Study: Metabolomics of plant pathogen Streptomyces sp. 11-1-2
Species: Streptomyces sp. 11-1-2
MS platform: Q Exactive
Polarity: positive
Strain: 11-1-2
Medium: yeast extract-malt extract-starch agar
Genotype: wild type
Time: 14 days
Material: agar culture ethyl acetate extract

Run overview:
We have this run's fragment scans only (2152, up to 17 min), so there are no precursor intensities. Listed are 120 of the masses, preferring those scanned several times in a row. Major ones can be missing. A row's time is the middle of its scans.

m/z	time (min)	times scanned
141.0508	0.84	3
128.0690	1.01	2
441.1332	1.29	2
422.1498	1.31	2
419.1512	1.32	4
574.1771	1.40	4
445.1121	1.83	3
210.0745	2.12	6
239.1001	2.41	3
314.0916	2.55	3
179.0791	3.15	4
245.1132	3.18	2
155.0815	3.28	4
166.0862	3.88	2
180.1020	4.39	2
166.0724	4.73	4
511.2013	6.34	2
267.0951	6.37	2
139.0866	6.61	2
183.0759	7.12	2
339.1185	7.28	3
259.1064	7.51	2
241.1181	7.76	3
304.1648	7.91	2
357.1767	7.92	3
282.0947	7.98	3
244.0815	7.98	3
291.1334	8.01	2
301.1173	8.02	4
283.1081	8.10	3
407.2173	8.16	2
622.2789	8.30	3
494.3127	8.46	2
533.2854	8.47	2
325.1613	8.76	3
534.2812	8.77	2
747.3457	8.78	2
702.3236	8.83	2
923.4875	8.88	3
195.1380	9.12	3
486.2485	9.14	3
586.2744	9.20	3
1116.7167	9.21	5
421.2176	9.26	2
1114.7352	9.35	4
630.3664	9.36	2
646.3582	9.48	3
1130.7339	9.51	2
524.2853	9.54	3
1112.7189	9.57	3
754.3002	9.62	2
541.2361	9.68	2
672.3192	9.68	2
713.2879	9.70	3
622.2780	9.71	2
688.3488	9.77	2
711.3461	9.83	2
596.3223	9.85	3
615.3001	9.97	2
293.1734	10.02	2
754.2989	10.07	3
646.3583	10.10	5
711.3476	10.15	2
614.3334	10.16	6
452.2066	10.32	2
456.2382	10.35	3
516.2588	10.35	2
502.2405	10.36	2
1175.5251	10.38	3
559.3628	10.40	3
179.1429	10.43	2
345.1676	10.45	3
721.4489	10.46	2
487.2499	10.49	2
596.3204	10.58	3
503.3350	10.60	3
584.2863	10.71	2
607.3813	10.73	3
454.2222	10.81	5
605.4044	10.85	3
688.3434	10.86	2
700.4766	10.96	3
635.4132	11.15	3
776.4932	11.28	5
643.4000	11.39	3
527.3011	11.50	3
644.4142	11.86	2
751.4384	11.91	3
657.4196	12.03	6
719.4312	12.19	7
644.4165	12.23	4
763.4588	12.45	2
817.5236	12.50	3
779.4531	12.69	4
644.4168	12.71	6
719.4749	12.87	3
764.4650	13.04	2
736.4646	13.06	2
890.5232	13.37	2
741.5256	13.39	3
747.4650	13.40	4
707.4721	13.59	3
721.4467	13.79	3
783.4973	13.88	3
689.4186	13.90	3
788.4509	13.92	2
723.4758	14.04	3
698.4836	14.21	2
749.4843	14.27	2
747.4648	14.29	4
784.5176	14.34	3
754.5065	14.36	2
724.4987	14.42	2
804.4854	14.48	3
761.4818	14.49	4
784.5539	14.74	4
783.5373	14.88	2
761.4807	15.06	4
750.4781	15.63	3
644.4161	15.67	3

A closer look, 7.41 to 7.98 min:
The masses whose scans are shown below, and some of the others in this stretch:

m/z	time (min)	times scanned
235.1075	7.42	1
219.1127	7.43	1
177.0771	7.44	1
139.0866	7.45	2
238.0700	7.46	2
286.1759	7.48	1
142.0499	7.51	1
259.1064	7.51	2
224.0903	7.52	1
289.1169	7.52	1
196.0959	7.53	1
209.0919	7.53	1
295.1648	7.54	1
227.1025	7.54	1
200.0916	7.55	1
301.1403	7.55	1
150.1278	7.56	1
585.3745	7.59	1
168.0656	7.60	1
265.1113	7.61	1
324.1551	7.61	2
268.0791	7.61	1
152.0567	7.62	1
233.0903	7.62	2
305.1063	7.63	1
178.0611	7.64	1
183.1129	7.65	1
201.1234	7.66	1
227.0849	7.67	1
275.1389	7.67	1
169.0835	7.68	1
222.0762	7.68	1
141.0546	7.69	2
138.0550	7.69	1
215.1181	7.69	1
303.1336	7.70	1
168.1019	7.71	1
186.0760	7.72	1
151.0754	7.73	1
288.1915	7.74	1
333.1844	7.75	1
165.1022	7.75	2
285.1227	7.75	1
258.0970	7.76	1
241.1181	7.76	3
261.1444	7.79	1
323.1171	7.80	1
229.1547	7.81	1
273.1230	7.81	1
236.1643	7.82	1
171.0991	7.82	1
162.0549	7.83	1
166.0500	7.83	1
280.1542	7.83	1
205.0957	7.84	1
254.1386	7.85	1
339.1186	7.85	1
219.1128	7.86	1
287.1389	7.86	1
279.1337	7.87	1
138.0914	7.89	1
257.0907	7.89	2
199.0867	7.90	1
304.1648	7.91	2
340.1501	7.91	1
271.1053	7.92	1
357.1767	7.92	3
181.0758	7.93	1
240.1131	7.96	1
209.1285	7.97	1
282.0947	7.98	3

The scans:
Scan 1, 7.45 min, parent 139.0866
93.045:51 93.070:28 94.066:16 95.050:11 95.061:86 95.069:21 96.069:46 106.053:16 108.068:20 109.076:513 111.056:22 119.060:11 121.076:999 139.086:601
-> Ion C7H11N2O+, likely [M+H]+ of C7H10N2O; structure open.
Peaks: 93.045 C5H5N2+ (loss of C2H6O); 95.061 C5H7N2+ (loss of C2H4O); 109.076 C6H9N2+ (loss of CH2O); 121.076 C7H9N2+ (loss of H2O); 139.086 C7H11N2O+ (precursor)
Chance of each structure for C7H10N2O [M+H]+: 2-(3-methylpyrazin-2-yl)ethanol, Cc1nccnc1CCO (30%); 2-(6-methylpyrazin-2-yl)ethanol, Cc1cncc(CCO)n1 (21%); 2-(5-methylpyrazin-2-yl)ethanol, Cc1cnc(CCO)cn1 (5%); 3-(2-methyl-1H-imidazol-5-yl)prop-2-en-1-ol, Cc1ncc(C=CCO)[nH]1 (3%); something else (41%)

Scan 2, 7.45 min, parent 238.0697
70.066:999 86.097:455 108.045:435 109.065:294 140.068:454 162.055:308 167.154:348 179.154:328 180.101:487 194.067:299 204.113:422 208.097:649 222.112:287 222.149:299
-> Fragments with one fitting formula: 109.065 C7H9O+, 108.045 C6H6NO+, 86.097 C5H12N+. Formula: undetermined. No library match.

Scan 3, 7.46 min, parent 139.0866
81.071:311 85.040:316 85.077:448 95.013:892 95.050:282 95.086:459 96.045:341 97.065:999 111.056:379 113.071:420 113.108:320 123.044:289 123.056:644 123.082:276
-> Best ion formula, uncertain: C7H11N2O+.
Peaks: 81.071 C6H9+ (loss of CH2N2O); 85.040 C3H5N2O+ (loss of C4H6); 85.077 C4H9N2+ (loss of C3H2O); 95.050 C6H7O+ (loss of CH4N2); 96.045 C5H6NO+ (loss of C2H5N); 97.065 C6H9O+ (loss of CH2N2); 111.056 C5H7N2O+ (loss of C2H4); 113.071 C5H9N2O+ (loss of C2H2); 123.056 C6H7N2O+ (loss of CH4)

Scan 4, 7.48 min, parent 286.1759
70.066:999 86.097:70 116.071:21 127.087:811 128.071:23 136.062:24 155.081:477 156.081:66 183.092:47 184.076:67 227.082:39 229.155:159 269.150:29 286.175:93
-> Ion C13H24N3O4+, likely [M+H]+ of C13H23N3O4; structure open.
Peaks: 70.066 C4H8N+; 86.097 C5H12N+; 127.087 C6H11N2O+; 155.081 C7H11N2O2+; 156.081 C11H10N+; 183.092 C12H11N2+; 229.155 C11H21N2O3+ (loss of C2H3NO); 286.175 C13H24N3O4+ (precursor)
Chance of each structure for C13H23N3O4 [M+H]+: Gly-Pro-Ile, CCC(C)C(NC(=O)C1CCCN1C(=O)CN)C(=O)O (15%); Gly-Pro-Leu, CC(C)CC(NC(=O)C1CCCN1C(=O)CN)C(=O)O (10%); something else (75%)

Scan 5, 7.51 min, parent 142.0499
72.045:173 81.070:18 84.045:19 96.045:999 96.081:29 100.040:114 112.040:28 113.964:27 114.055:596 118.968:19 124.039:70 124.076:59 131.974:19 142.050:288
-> The ion is C6H8NO3+.
Peaks: 72.045 C3H6NO+ (loss of C3H2O2); 96.045 C5H6NO+ (loss of CH2O2); 100.040 C4H6NO2+ (loss of C2H2O); 114.055 C5H8NO2+ (loss of CO); 124.039 C6H6NO2+ (loss of H2O); 142.050 C6H8NO3+ (precursor)

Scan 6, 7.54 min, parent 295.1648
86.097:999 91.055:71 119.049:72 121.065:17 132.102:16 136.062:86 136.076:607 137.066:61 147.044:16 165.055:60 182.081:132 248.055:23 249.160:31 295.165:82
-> Level 2: Ile-Tyr | C15H22N2O4 | [M+H]+ | c1cc(O)ccc1CC(NC(=O)C(N)C(C)CC)C(=O)O Isomers are not excluded. Belongs to Carboxylic acids and derivatives.
Peaks: 86.097 C5H12N+; 91.055 C7H7+; 119.049 C8H7O+; 136.076 C8H10NO+; 147.044 C9H7O2+; 165.055 C9H9O3+; 182.081 C9H12NO3+; 249.160 C14H21N2O2+ (loss of CH2O2); 295.165 C15H23N2O4+ (precursor)

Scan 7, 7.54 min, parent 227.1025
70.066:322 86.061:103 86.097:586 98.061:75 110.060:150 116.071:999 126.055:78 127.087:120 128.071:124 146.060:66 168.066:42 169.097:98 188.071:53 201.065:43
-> The ion is C10H15N2O4+. Likely class: Carboxylic acids and derivatives.
Peaks: 70.066 C4H8N+; 86.061 C4H8NO+; 86.097 C5H12N+; 98.061 C5H8NO+; 110.060 C6H8NO+; 116.071 C5H10NO2+; 126.055 C6H8NO2+; 127.087 C6H11N2O+; 128.071 C6H10NO2+ (loss of C4H5NO2); 146.060 C9H8NO+; 168.066 C8H10NO3+ (loss of C2H5NO); 169.097 C8H13N2O2+ (loss of C2H2O2)

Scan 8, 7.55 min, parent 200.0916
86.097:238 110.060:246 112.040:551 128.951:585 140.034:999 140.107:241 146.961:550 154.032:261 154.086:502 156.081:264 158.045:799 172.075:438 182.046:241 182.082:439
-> The ion is C9H14NO4+.
Peaks: 86.097 C5H12N+; 110.060 C6H8NO+ (loss of C3H6O3); 112.040 C5H6NO2+ (loss of C4H8O2); 140.034 C6H6NO3+ (loss of C3H8O); 154.086 C8H12NO2+ (loss of CH2O2); 158.045 C6H8NO4+ (loss of C3H6); 182.082 C9H12NO3+ (loss of H2O)

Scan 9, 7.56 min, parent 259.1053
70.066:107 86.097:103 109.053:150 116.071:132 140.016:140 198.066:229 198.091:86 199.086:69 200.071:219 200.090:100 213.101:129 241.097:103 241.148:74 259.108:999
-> Neutral losses: CH2O2 to 213.101. Fragments with one fitting formula: 116.071 C5H10NO2+, 86.097 C5H12N+. Formula: undetermined. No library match.

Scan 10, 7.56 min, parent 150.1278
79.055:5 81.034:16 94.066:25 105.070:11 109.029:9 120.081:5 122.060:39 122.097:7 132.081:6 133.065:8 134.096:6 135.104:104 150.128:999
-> The ion is C10H16N+.
Peaks: 79.055 C6H7+ (loss of C4H9N); 94.066 C6H8N+ (loss of C4H8); 105.070 C8H9+ (loss of C2H7N); 120.081 C8H10N+ (loss of C2H6); 122.097 C8H12N+ (loss of C2H4); 134.096 C9H12N+ (loss of CH4); 135.104 C9H13N+•; 150.128 C10H16N+ (precursor)

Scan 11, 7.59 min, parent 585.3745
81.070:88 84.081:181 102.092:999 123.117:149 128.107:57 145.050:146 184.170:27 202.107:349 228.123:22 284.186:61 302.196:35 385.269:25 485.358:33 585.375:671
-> Best ion formula, uncertain: C30H53N2O9+.
Peaks: 81.070 C6H9+; 84.081 C5H10N+; 102.092 C5H12NO+; 123.117 C9H15+; 128.107 C7H14NO+; 145.050 C6H9O4+; 202.107 C9H16NO4+; 284.186 C15H26NO4+; 585.375 C30H53N2O9+ (precursor)
Chance of each structure for C30H52N2O9 [M+H]+: CC1(C)CC(OC(=O)CCC(=O)OC2CC(C)(C)N(CCOC(=O)CCC(=O)O)C(C)(C)C2)CC(C)(C)N1CCO (in silico) (10%); something else (90%)

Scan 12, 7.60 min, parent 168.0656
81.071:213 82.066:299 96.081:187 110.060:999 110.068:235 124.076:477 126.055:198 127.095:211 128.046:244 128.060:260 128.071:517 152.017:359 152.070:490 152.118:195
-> Ion C8H10NO3+, likely [M+H]+ of C8H9NO3; structure open.
Peaks: 81.071 C6H9+ (loss of C2HNO3); 82.066 C5H8N+ (loss of C3H2O3); 96.081 C6H10N+ (loss of C2O3); 110.060 C6H8NO+ (loss of C2H2O2); 124.076 C7H10NO+ (loss of CO2); 126.055 C6H8NO2+ (loss of C2H2O)

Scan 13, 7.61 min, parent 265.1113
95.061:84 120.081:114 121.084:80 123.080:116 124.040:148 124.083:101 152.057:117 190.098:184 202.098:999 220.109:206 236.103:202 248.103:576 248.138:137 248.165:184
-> Fragments with one fitting formula: 123.080 C8H11O+, 120.081 C8H10N+, 95.061 C5H7N2+. Formula: undetermined. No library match.

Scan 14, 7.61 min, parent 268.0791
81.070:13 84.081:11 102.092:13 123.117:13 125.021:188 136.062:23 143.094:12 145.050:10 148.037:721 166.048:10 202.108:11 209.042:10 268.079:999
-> The ion is C10H15NNaO6+. This ion alone may not settle the call.
Peaks: 125.021 C4H6NaO3+; 148.037 C6H7NNaO2+; 268.079 C10H15NNaO6+ (precursor)

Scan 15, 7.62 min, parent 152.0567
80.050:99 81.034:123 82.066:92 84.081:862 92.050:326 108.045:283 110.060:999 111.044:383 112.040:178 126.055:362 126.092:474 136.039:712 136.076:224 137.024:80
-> Best ion formula, uncertain: C5H6N5O+. The call may need more than this one scan. Much of the strong signal is not assigned to this ion.

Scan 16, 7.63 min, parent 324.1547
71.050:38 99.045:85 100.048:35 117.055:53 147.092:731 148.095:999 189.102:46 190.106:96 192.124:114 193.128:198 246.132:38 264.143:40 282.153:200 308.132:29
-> Fragments with one fitting formula: 147.092 C9H11N2+, 117.055 C5H9O3+, 99.045 C5H7O2+. Formula: undetermined. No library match.

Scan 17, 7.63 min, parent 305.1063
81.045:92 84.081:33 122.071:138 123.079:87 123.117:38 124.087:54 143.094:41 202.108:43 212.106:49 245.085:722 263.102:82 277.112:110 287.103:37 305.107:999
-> Best ion formula, uncertain: C14H17N4O2S+.
Peaks: 81.045 C4H5N2+; 84.081 C5H10N+; 122.071 C6H8N3+; 123.079 C6H9N3+•; 124.087 C6H10N3+; 245.085 C12H13N4S+ (loss of C2H4O2); 277.112 C13H17N4OS+ (loss of CO); 305.107 C14H17N4O2S+ (precursor)

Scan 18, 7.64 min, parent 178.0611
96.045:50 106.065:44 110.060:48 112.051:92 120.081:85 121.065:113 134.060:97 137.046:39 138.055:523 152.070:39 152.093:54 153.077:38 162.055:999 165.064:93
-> Fragments with one fitting formula: 134.060 C8H8NO+, 121.065 C8H9O+, 112.051 C4H6N3O+, 96.045 C5H6NO+. Formula: undetermined. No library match.

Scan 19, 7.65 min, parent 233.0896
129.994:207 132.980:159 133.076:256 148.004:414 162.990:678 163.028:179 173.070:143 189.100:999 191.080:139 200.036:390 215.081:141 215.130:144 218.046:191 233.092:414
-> The ion is C10H14N2NaO3+. This ion alone may not settle the call.

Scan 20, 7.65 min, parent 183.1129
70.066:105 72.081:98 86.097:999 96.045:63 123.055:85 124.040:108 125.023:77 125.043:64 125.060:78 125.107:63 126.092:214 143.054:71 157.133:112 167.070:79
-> Ion C9H15N2O2+, likely [M+H]+ of C9H14N2O2; structure open.
Peaks: 70.066 C4H8N+; 72.081 C4H10N+; 86.097 C5H12N+ (loss of C4H3NO2); 96.045 C5H6NO+ (loss of C4H9NO); 123.055 C6H7N2O+ (loss of C3H8O); 124.040 C6H6NO2+ (loss of C3H9N); 125.060 C7H9O2+ (loss of C2H6N2); 125.107 C7H13N2+ (loss of C2H2O2); 126.092 C7H12NO+ (loss of C2H3NO)

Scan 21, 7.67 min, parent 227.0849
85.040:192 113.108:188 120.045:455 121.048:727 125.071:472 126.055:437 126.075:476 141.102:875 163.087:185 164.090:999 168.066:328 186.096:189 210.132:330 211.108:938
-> Fragments with one fitting formula: 163.087 C9H11N2O+, 141.102 C7H13N2O+, 126.055 C6H8NO2+, 125.071 C6H9N2O+, 113.108 C6H13N2+, 85.040 C3H5N2O+. Formula: undetermined. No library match.

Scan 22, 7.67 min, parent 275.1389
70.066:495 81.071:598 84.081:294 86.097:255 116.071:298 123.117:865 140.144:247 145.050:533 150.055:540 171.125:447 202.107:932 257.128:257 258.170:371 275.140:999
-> Neutral losses: H2O to 257.128. Fragments with one fitting formula: 123.117 C9H15+, 116.071 C5H10NO2+, 86.097 C5H12N+, 84.081 C5H10N+. Formula: undetermined. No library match.

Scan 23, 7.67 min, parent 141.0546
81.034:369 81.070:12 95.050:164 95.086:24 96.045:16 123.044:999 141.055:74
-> Ion C7H9O3+, likely [M+H]+ of C7H8O3; structure open.
Peaks: 81.034 C5H5O+ (loss of C2H4O2); 95.050 C6H7O+ (loss of CH2O2); 123.044 C7H7O2+ (loss of H2O); 141.055 C7H9O3+ (precursor)
Chance of each structure for C7H8O3 [M+H]+: 2-(2-oxopropyl)-2H-furan-5-one, CC(=O)CC1C=CC(=O)O1 (7%); 4-(2-oxopropyl)-2H-furan-5-one, CC(=O)CC1=CCOC1=O (5%); 1-acetyl-3-oxabicyclo[3.1.0]hexan-2-one, CC(=O)C12CC1COC2=O (4%); 5-acetyl-5-methylfuran-2-one, CC(=O)C1(C)C=CC(=O)O1 (3%); 4-acetyl-2,3-dihydropyran-6-one, CC(=O)C1=CC(=O)OCC1 (3%); something else (78%)

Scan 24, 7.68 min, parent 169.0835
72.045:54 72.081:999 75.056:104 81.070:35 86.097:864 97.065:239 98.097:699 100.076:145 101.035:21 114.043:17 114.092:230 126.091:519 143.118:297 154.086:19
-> Fragments with one fitting formula: 100.076 C5H10NO+, 97.065 C6H9O+. Formula: undetermined. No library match.

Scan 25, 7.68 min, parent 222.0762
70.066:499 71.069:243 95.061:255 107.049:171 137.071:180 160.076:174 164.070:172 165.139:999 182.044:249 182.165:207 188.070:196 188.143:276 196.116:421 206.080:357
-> Best ion formula, uncertain: C11H12NO4+. The call may need more than this one scan.

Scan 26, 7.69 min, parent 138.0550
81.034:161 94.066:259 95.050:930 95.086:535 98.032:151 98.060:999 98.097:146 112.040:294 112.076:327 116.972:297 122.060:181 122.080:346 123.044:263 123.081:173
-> The ion is C7H8NO2+.
Peaks: 81.034 C5H5O+ (loss of C2H3NO); 94.066 C6H8N+ (loss of CO2); 95.050 C6H7O+ (loss of HNCO); 112.040 C5H6NO2+ (loss of C2H2)

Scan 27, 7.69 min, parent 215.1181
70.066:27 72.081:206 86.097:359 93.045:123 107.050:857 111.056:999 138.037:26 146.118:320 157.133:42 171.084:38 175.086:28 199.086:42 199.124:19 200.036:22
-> The ion is C13H15N2O+.
Peaks: 72.081 C4H10N+; 93.045 C5H5N2+; 107.050 C7H7O+; 111.056 C5H7N2O+; 199.086 C12H11N2O+ (loss of CH4)

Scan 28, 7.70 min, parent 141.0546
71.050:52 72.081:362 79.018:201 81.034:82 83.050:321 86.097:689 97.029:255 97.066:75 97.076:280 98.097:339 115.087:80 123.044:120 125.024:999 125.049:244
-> Neutral losses: H2O to 123.044. Fragments with one fitting formula: 125.024 C6H5O3+, 123.044 C7H7O2+, 97.029 C5H5O2+, 83.050 C5H7O+, 81.034 C5H5O+, 79.018 C5H3O+. Formula: undetermined. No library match.

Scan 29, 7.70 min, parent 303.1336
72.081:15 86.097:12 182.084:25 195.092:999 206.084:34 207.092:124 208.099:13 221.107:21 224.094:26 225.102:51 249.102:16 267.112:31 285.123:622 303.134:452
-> Tentatively Aspergillspin B, OCC(O)C(O)CC(O)c1nccc2c1[nH]c1ccccc12 (C16H18N2O4, [M+H]+). Likely class: Harmala alkaloids.
Peaks: 195.092 C13H11N2+; 207.092 C14H11N2+; 225.102 C14H13N2O+ (loss of C2H6O3); 285.123 C16H17N2O3+ (loss of H2O); 303.134 C16H19N2O4+ (precursor)
Chance of each structure for C16H18N2O4 [M+H]+: Aspergillspin B, OCC(O)C(O)CC(O)c1nccc2c1[nH]c1ccccc12 (62%); something else (38%)

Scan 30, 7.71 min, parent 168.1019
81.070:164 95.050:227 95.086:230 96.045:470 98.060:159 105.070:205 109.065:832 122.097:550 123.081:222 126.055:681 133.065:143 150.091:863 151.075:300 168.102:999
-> Ion C9H14NO2+, likely [M+H]+ of C9H13NO2; structure open.
Peaks: 81.070 C6H9+ (loss of C3H5NO2); 95.050 C6H7O+ (loss of C3H7NO); 95.086 C7H11+ (loss of C2H3NO2); 96.045 C5H6NO+ (loss of C4H8O); 98.060 C5H8NO+ (loss of C4H6O); 105.070 C8H9+ (loss of CH5NO2); 109.065 C7H9O+ (loss of C2H5NO); 122.097 C8H12N+ (loss of CH2O2); 123.081 C8H11O+ (loss of CH3NO); 126.055 C6H8NO2+ (loss of C3H6); 133.065 C9H9O+ (loss of H2O + NH3); 150.091 C9H12NO+ (loss of H2O); 151.075 C9H11O2+ (loss of NH3); 168.102 C9H14NO2+ (precursor)

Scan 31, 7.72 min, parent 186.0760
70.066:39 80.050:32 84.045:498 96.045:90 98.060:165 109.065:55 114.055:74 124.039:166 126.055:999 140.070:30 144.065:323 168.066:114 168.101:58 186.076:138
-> The ion is C8H12NO4+.
Peaks: 84.045 C4H6NO+; 96.045 C5H6NO+ (loss of C3H6O3); 98.060 C5H8NO+ (loss of C3H4O3); 109.065 C7H9O+ (loss of CH3NO3); 114.055 C5H8NO2+ (loss of C3H4O2); 124.039 C6H6NO2+ (loss of C2H6O2); 126.055 C6H8NO2+ (loss of C2H4O2); 144.065 C6H10NO3+ (loss of C2H2O); 168.066 C8H10NO3+ (loss of H2O); 186.076 C8H12NO4+ (precursor)

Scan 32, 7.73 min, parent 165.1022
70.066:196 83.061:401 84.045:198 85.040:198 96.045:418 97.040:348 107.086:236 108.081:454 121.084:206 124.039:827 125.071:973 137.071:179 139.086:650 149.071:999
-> Best ion formula, uncertain: C9H13N2O+.
Peaks: 70.066 C4H8N+ (loss of C5H5NO); 83.061 C4H7N2+ (loss of C5H6O); 84.045 C4H6NO+ (loss of C5H7N); 85.040 C3H5N2O+ (loss of C6H8); 96.045 C5H6NO+ (loss of C4H7N); 97.040 C4H5N2O+ (loss of C5H8); 107.086 C8H11+ (loss of CH2N2O); 108.081 C7H10N+ (loss of C2H3NO); 125.071 C6H9N2O+ (loss of C3H4); 137.071 C7H9N2O+ (loss of C2H4); 139.086 C7H11N2O+ (loss of C2H2); 149.071 C8H9N2O+ (loss of CH4)

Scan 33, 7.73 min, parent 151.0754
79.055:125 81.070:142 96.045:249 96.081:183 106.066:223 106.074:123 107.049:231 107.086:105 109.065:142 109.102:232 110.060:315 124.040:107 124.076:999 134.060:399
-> Elutes with scan 30, and together they fit one molecule, C9H13NO2, as [M+H]+ there and [M+H-NH3]+ here. The ion is then C9H11O2+.

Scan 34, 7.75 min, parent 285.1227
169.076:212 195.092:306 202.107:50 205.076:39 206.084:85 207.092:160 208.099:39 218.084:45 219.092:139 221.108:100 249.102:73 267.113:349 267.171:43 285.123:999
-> Comes out with scan 29, and the two masses fit one molecule, C16H18N2O4, as [M+H]+ there and [M+H-H2O]+ here. So this ion is probably C16H17N2O3+.
Peaks: 169.076 C11H9N2+; 195.092 C13H11N2+ (loss of C3H6O3); 205.076 C14H9N2+; 206.084 C14H10N2+•; 207.092 C14H11N2+ (loss of C2H6O3); 208.099 C14H12N2+•; 218.084 C15H10N2+•; 219.092 C15H11N2+; 221.108 C15H13N2+ (loss of CH2O2 + H2O); 249.102 C16H13N2O+ (loss of 2 H2O); 267.113 C16H15N2O2+ (loss of H2O); 285.123 C16H17N2O3+ (precursor)

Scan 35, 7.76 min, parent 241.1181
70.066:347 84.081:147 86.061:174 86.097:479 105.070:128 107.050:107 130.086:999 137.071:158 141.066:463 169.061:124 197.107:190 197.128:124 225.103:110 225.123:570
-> Best ion formula, uncertain: C11H17N2O4+. The call may need more than this one scan.
Peaks: 70.066 C4H8N+; 84.081 C5H10N+; 86.061 C4H8NO+; 86.097 C5H12N+; 105.070 C8H9+; 107.050 C7H7O+; 130.086 C6H12NO2+; 137.071 C7H9N2O+; 141.066 C6H9N2O2+; 169.061 C7H9N2O3+ (loss of C4H8O); 197.128 C10H17N2O2+ (loss of CO2)

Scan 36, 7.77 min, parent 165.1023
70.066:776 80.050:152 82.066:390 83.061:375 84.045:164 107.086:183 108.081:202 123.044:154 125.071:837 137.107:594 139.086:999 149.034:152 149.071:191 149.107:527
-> Best ion formula, uncertain: C9H13N2O+.
Peaks: 70.066 C4H8N+ (loss of C5H5NO); 80.050 C5H6N+ (loss of C4H7NO); 82.066 C5H8N+ (loss of C4H5NO); 83.061 C4H7N2+ (loss of C5H6O); 84.045 C4H6NO+ (loss of C5H7N); 107.086 C8H11+ (loss of CH2N2O); 108.081 C7H10N+ (loss of C2H3NO); 125.071 C6H9N2O+ (loss of C3H4); 137.107 C8H13N2+ (loss of CO); 139.086 C7H11N2O+ (loss of C2H2); 149.071 C8H9N2O+ (loss of CH4)

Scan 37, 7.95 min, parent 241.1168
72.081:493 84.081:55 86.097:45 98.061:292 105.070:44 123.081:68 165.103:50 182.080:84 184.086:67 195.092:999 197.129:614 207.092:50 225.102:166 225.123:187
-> Neutral losses: CO2 to 197.129. Fragments with one fitting formula: 123.081 C8H11O+, 98.061 C5H8NO+. Formula: undetermined. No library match.

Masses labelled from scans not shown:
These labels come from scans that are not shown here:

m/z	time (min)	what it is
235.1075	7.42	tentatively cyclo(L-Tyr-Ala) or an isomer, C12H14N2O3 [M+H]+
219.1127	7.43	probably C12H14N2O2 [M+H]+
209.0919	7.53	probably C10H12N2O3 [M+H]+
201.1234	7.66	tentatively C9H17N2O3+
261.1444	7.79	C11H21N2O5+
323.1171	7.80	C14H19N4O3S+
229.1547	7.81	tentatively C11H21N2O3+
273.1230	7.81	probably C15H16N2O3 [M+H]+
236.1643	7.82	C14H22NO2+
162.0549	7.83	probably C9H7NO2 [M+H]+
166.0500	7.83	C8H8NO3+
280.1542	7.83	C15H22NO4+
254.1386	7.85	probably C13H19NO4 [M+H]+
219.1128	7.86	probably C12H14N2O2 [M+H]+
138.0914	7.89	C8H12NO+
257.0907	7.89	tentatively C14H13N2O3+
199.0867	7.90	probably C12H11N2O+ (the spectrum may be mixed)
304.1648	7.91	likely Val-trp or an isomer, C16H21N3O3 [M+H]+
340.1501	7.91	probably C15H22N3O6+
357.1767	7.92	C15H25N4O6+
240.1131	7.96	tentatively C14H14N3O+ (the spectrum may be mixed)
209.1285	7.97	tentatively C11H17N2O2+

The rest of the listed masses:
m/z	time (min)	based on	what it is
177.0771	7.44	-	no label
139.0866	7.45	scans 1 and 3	probably C7H10N2O [M+H]+
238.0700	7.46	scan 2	no label
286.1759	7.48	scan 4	probably C13H23N3O4 [M+H]+
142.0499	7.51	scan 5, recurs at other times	C6H8NO3+ (perhaps background, or a peak's tail)
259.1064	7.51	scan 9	no label
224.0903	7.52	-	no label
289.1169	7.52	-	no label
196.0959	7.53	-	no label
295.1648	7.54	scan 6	putatively Ile-Tyr or an isomer, C15H22N2O4 [M+H]+
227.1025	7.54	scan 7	C10H15N2O4+
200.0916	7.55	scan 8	C9H14NO4+
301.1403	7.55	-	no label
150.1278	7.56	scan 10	C10H16N+
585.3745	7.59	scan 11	tentatively C30H53N2O9+
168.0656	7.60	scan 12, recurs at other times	probably C8H9NO3 [M+H]+ (perhaps background, or a peak's tail)
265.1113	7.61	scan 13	no label
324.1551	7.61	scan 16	no label
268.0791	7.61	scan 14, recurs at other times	probably C10H15NNaO6+ (perhaps background, or a peak's tail)
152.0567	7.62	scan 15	tentatively C5H6N5O+ (the spectrum may be mixed)
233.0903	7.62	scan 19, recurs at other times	probably C10H14N2NaO3+ (perhaps background, or a peak's tail)
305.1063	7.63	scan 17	tentatively C14H17N4O2S+
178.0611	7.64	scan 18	no label
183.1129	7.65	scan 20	probably C9H14N2O2 [M+H]+
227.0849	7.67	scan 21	no label
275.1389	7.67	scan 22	no label
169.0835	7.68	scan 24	no label
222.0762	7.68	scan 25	tentatively C11H12NO4+
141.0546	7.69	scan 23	probably C7H8O3 [M+H]+
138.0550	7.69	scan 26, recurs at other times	C7H8NO2+ (perhaps background, or a peak's tail)
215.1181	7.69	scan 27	C13H15N2O+
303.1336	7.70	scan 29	tentatively Aspergillspin B, C16H18N2O4 [M+H]+
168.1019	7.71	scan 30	probably C9H13NO2 [M+H]+
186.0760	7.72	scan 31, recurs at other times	C8H12NO4+ (perhaps background, or a peak's tail)
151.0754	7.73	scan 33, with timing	probably [M+H-NH3]+ of the molecule that gives 168.1019 (C9H13NO2)
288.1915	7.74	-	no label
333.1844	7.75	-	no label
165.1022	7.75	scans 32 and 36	tentatively C9H13N2O+
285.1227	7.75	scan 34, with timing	probably [M+H-H2O]+ of the molecule that gives 303.1336 (tentatively Aspergillspin B)
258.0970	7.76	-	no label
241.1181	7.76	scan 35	tentatively C11H17N2O4+
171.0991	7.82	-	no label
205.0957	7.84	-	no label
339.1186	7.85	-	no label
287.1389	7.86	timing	probably [M+H-NH3]+ of the molecule that gives 304.1648 (likely Val-trp or an isomer)
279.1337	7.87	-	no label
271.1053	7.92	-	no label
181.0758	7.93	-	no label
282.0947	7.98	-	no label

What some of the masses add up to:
- At 7.70 min, 2 masses probably come from one molecule, tentatively Aspergillspin B (C16H18N2O4): 303.1336 [M+H]+ and 285.1227 [M+H-H2O]+.
- At 7.71 min, 2 masses probably come from one molecule, C9H13NO2: 168.1019 [M+H]+ and 151.0754 [M+H-NH3]+.
- At 7.91 min, 2 masses probably come from one molecule, likely Val-trp or an isomer (C16H21N3O3): 304.1648 [M+H]+ and 287.1389 [M+H-NH3]+.